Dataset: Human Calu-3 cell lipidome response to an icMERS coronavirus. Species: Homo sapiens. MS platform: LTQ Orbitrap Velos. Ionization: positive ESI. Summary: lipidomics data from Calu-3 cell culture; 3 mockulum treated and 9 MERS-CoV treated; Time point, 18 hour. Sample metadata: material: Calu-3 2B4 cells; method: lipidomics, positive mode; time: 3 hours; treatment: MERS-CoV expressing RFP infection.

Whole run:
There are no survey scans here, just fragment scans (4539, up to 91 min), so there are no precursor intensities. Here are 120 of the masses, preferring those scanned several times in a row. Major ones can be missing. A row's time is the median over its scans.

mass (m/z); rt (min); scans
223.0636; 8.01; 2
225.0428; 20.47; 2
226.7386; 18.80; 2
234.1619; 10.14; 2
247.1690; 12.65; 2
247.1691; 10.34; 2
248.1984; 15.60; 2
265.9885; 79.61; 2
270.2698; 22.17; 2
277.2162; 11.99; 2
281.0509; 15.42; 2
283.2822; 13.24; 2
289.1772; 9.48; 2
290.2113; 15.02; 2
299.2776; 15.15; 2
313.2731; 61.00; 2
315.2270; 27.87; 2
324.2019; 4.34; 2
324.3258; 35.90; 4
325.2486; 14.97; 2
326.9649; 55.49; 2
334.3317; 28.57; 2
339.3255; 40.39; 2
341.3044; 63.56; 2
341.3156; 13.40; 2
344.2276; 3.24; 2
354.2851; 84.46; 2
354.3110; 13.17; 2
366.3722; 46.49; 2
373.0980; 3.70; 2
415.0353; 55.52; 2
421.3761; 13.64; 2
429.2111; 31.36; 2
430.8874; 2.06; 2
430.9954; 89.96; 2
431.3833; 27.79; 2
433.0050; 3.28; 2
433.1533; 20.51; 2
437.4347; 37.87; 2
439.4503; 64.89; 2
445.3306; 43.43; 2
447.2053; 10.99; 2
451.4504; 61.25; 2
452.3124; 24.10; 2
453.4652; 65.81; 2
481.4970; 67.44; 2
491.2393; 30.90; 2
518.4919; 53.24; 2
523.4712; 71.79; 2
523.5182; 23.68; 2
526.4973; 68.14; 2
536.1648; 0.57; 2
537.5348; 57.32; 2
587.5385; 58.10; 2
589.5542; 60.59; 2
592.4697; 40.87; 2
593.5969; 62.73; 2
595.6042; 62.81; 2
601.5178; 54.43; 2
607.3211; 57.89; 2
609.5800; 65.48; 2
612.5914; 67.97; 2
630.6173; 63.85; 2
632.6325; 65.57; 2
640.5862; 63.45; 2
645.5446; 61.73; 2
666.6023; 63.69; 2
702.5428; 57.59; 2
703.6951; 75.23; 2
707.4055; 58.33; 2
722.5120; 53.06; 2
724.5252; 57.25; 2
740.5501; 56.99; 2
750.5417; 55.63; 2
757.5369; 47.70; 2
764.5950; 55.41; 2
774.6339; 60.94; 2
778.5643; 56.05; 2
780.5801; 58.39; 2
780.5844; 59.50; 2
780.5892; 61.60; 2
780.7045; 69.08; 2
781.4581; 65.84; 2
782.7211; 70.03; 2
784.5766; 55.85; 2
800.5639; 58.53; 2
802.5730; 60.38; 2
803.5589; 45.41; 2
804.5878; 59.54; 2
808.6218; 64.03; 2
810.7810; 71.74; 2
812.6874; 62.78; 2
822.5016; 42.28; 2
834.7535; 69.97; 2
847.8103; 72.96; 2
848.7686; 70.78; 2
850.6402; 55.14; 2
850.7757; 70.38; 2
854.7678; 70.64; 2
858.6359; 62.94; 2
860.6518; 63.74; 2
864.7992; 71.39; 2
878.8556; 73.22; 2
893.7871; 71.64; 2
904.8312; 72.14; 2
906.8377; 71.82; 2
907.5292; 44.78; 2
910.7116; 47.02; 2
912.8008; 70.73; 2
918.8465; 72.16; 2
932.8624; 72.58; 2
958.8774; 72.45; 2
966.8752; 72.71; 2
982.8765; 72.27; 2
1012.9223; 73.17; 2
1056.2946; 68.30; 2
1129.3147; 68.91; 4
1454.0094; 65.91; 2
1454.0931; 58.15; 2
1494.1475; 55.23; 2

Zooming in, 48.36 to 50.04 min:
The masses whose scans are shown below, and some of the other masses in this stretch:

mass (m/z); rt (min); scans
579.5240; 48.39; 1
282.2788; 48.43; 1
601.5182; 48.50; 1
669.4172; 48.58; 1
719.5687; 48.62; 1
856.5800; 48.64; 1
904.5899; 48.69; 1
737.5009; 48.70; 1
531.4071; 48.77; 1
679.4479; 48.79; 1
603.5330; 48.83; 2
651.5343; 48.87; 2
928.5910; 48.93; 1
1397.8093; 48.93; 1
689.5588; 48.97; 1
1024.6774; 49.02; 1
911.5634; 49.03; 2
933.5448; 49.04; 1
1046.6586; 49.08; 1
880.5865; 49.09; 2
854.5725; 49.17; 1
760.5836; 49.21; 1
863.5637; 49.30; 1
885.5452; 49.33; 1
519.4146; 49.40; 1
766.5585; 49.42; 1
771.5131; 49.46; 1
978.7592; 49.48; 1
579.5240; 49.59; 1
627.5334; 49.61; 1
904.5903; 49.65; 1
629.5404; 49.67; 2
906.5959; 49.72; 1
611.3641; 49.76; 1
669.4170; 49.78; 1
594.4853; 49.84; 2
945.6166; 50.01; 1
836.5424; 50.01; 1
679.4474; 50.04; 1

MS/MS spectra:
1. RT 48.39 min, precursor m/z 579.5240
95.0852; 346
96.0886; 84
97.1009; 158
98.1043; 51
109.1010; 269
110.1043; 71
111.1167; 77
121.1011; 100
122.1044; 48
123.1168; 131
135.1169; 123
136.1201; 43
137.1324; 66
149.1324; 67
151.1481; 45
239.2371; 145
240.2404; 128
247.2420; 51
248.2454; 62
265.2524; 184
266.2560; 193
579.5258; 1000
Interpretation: Low-mass fragments fit 151.1481 C11H19+, 149.1324 C11H17+, 137.1324 C10H17+, 135.1169 C10H15+, 123.1168 C9H15+, 121.1011 C9H13+, 111.1167 C8H15+, 109.1010 C8H13+, 97.1009 C7H13+, 95.0852 C7H11+.

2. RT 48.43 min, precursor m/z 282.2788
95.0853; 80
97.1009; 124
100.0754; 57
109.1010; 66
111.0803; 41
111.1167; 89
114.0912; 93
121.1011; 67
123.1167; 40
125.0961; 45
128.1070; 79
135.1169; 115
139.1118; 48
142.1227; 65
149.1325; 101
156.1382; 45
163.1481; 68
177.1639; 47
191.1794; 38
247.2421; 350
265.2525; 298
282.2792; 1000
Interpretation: A weak lead: FA 18:1 amide, C18H35NO, [M+H]+.
Peaks:
- 282.2792 C18H36NO+ (precursor)
- 265.2525 C18H33O+
- 247.2421 C18H31+
- 156.1382 C9H18NO+
- 149.1325 C11H17+
- 142.1227 C8H16NO+
- 139.1118 C9H15O+
- 135.1169 C10H15+
- 128.1070 C7H14NO+
- 125.0961 C8H13O+
- 123.1167 C9H15+
- 121.1011 C9H13+
- 114.0912 C6H12NO+
- 111.1167 C8H15+
- 111.0803 C7H11O+
- 109.1010 C8H13+
- 100.0754 C5H10NO+
- 97.1009 C7H13+
- 95.0853 C7H11+

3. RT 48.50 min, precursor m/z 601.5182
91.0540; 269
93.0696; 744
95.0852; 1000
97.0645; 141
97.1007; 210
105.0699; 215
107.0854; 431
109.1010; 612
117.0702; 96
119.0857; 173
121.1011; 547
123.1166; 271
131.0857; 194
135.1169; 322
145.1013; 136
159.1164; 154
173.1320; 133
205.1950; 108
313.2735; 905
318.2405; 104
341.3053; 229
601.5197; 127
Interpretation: Best ion formula, uncertain: C39H69O4+.
Peaks:
- 601.5197 C39H69O4+ (precursor)
- 341.3053 C21H41O3+
- 313.2735 C19H37O3+
- 205.1950 C15H25+
- 173.1320 C13H17+
- 159.1164 C12H15+
- 145.1013 C11H13+
- 135.1169 C10H15+
- 131.0857 C10H11+
- 123.1166 C9H15+
- 121.1011 C9H13+
- 119.0857 C9H11+
- 117.0702 C9H9+
- 109.1010 C8H13+
- 107.0854 C8H11+
- 105.0699 C8H9+
- 97.1007 C7H13+
- 97.0645 C6H9O+
- 95.0852 C7H11+
- 93.0696 C7H9+
- 91.0540 C7H7+

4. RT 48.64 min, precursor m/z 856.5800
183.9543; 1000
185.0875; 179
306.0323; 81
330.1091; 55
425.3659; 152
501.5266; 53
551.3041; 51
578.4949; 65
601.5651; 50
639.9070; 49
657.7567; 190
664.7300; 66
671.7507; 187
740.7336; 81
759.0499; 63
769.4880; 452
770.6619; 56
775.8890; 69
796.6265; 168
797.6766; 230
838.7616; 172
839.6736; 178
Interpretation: Best ion formula, uncertain: C43H85NO13P+. What was isolated is the M+2 isotope of that ion.

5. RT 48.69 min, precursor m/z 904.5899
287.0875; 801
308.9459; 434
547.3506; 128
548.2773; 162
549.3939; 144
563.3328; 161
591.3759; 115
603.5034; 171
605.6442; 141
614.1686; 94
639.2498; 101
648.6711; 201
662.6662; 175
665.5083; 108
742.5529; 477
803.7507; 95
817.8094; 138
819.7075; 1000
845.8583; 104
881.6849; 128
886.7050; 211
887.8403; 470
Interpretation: Best ion formula, uncertain: C47H87NO13P+.

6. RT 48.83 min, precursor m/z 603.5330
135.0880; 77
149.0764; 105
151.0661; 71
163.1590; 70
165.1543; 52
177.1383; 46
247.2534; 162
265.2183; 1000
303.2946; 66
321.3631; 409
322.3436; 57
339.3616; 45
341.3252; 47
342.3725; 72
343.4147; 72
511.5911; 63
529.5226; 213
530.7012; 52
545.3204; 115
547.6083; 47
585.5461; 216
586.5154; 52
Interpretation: Ion formula C39H71O4+; adduct and structure open. A better scan would help confirm this.

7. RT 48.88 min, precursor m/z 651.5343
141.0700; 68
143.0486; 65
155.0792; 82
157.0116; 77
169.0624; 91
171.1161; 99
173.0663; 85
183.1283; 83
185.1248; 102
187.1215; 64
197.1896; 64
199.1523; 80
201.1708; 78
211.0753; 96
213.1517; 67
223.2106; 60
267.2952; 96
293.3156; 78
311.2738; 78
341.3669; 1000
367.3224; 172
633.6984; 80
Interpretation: Ion formula C43H71O4+; adduct and structure open. A better scan would help confirm this. Some main peaks are unassigned, so the spectrum may be mixed.

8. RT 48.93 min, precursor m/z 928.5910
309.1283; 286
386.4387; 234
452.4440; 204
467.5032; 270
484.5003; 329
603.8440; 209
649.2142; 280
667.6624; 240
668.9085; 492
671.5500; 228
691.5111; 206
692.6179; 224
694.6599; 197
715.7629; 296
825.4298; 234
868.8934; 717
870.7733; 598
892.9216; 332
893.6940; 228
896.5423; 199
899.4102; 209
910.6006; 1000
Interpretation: Best ion formula, uncertain: C49H87NO13P+. A better scan would help confirm this. Some main peaks are unassigned, so the spectrum may be mixed.

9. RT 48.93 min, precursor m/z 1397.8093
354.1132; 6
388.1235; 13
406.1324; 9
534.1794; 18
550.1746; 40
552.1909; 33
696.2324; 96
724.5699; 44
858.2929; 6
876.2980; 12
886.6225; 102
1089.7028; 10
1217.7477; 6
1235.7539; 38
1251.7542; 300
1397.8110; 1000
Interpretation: Precursor loses C6H10O4 to 1251.7542, C6H10O5 to 1235.7539.

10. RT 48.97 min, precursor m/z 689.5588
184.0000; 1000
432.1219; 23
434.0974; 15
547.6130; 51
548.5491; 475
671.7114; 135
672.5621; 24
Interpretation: Likely the lipid PE-Cer 36:1;O2 (C38H77N2O6P, [M+H]+).
Peaks:
- 184.0000 C3H7NO6P+

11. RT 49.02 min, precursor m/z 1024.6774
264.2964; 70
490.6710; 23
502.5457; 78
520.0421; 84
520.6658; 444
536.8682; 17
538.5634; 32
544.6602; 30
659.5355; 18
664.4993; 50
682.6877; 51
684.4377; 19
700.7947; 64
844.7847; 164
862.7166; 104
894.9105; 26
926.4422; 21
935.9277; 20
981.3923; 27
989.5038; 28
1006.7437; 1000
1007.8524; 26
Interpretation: Best ion formula, uncertain: C52H98NO18+. A better scan would help confirm this. Some main peaks are unassigned, so the spectrum may be mixed.

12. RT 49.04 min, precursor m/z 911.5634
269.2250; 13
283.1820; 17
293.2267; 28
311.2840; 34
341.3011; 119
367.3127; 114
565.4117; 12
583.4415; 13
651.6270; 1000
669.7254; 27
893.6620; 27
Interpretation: Best ion formula, uncertain: C49H84O13P+. Some main peaks are unassigned, so the spectrum may be mixed.

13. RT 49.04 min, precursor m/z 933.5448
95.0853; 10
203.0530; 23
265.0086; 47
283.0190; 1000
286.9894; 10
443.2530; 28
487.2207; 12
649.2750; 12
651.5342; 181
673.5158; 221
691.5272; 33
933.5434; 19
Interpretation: Lipid PI 40:6 (C49H83O13P, [M+Na]+); chains and positions are not fixed.
Peaks:
- 933.5434 C49H83NaO13P+ (precursor)
- 283.0190 C6H13NaO9P+
- 265.0086 C6H11NaO8P+

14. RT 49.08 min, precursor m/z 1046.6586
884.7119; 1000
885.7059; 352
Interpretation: Best ion formula, uncertain: C52H97NNaO18+. This ion alone may not settle the call.

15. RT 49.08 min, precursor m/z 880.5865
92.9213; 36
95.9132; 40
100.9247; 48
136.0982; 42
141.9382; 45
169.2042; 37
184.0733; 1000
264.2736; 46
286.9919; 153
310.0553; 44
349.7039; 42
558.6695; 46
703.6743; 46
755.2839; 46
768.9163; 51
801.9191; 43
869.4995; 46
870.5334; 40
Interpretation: Best ion formula, uncertain: C45H87NO13P+. This ion alone may not settle the call.
Peaks:
- 310.0553 C13H12NO8+
- 286.9919 C9H5NO10+•
- 184.0733 C5H15NO4P+

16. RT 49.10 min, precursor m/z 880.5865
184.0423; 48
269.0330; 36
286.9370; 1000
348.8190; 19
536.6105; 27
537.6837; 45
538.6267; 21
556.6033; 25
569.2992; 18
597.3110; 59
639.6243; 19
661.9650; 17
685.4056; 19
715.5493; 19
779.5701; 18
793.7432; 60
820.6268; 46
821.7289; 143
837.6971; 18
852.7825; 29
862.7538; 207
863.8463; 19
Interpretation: Best ion formula, uncertain: C45H87NO13P+. This ion alone may not settle the call. Some main peaks are unassigned, so the spectrum may be mixed.

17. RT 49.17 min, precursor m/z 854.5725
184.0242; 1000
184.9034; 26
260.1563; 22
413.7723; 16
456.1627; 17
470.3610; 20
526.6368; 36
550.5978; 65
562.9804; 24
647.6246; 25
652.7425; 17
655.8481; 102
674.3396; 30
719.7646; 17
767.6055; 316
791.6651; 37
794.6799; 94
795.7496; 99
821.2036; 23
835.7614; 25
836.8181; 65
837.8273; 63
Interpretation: Best ion formula, uncertain: C43H85NO13P+. This ion alone may not settle the call.
Peaks:
- 184.0242 C7H6NO5+

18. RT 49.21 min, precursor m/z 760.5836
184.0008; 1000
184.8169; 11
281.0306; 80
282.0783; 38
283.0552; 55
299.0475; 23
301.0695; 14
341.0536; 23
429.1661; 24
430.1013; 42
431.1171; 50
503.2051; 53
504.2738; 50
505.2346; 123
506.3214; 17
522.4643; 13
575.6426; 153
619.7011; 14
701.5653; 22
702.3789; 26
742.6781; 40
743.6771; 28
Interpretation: Likely the lipid PC 34:1 (C42H82NO8P, [M+H]+).
Peaks:
- 184.0008 C3H7NO6P+

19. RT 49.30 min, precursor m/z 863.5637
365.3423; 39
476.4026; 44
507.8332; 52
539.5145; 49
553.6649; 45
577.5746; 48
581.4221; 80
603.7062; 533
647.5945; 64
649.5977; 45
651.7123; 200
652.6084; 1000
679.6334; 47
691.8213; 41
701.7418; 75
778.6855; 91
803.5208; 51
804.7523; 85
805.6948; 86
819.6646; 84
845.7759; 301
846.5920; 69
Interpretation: Best ion formula, uncertain: C45H84O13P+. A better scan would help confirm this. Some main peaks are unassigned, so the spectrum may be mixed.

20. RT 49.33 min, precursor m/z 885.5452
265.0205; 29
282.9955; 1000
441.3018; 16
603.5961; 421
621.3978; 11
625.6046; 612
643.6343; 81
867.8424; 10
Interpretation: Best ion formula, uncertain: C45H83NaO13P+. A better scan would help confirm this.

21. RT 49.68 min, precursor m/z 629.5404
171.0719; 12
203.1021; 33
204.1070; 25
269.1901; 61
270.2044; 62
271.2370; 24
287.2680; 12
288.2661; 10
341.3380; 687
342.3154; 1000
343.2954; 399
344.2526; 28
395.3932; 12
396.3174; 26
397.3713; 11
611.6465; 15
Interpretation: Best ion formula, uncertain: C41H71O4+. What was isolated is the M+2 isotope of that ion.

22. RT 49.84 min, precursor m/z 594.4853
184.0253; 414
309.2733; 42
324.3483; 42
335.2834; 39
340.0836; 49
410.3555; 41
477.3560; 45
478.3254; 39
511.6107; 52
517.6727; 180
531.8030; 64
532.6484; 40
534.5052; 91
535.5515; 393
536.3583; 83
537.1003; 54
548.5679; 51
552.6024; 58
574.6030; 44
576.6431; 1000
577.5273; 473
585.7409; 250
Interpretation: Ion formula C32H69NO6P+; adduct and structure open. A better scan would help confirm this.

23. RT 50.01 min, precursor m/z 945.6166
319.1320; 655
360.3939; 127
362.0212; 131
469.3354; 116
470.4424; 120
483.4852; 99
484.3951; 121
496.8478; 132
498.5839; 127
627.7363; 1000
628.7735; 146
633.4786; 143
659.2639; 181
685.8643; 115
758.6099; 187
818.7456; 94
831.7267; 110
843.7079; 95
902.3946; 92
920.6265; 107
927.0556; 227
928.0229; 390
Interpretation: Best ion formula, uncertain: C49H90N2O13P+. This ion alone may not settle the call. Some main peaks are unassigned, so the spectrum may be mixed.

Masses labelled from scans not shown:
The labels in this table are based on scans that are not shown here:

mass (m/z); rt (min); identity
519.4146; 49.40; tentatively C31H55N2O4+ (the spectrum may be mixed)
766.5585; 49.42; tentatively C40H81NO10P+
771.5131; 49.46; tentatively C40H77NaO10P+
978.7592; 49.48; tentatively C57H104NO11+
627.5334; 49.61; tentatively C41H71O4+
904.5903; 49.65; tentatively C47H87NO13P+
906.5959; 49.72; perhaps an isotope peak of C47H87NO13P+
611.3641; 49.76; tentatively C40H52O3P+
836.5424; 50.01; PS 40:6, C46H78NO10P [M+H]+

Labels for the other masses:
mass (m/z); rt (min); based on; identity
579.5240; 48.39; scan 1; unknown
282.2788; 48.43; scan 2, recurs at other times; tentatively FA 18:1 amide, C18H35NO [M+H]+, usually a lab contaminant (perhaps background, or a peak's tail)
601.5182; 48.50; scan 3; tentatively C39H69O4+
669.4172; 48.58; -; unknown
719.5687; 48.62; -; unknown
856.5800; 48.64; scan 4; perhaps an isotope peak of C43H85NO13P+
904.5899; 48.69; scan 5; tentatively C47H87NO13P+
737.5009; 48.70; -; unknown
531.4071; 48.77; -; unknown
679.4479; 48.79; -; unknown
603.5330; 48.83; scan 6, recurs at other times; probably C39H71O4+ (perhaps background, or a peak's tail)
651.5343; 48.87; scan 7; probably C43H71O4+ (the spectrum may be mixed)
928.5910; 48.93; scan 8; tentatively C49H87NO13P+ (the spectrum may be mixed)
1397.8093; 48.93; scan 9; unknown
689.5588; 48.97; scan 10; likely PE-Cer 36:1;O2, C38H77N2O6P [M+H]+
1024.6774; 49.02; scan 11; tentatively C52H98NO18+ (the spectrum may be mixed)
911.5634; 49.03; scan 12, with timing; probably [M+H]+ of the molecule that gives 933.5448 (PI 40:6)
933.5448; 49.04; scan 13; PI 40:6, C49H83O13P [M+Na]+
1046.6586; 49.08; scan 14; tentatively C52H97NNaO18+
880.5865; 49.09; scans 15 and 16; tentatively C45H87NO13P+
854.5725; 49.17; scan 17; tentatively C43H85NO13P+
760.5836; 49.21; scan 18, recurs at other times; likely PC 34:1, C42H82NO8P [M+H]+ (perhaps background, or a peak's tail)
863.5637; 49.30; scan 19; tentatively C45H84O13P+ (the spectrum may be mixed)
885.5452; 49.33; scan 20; tentatively C45H83NaO13P+
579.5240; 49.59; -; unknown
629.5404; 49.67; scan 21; perhaps an isotope peak of C41H71O4+
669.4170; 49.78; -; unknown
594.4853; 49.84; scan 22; probably C32H69NO6P+
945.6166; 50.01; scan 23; tentatively C49H90N2O13P+ (the spectrum may be mixed)
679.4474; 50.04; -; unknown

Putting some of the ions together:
- At 49.04 min, 2 masses probably come from one molecule, PI 40:6 (C49H83O13P): 933.5448 [M+Na]+ and 911.5634 [M+H]+.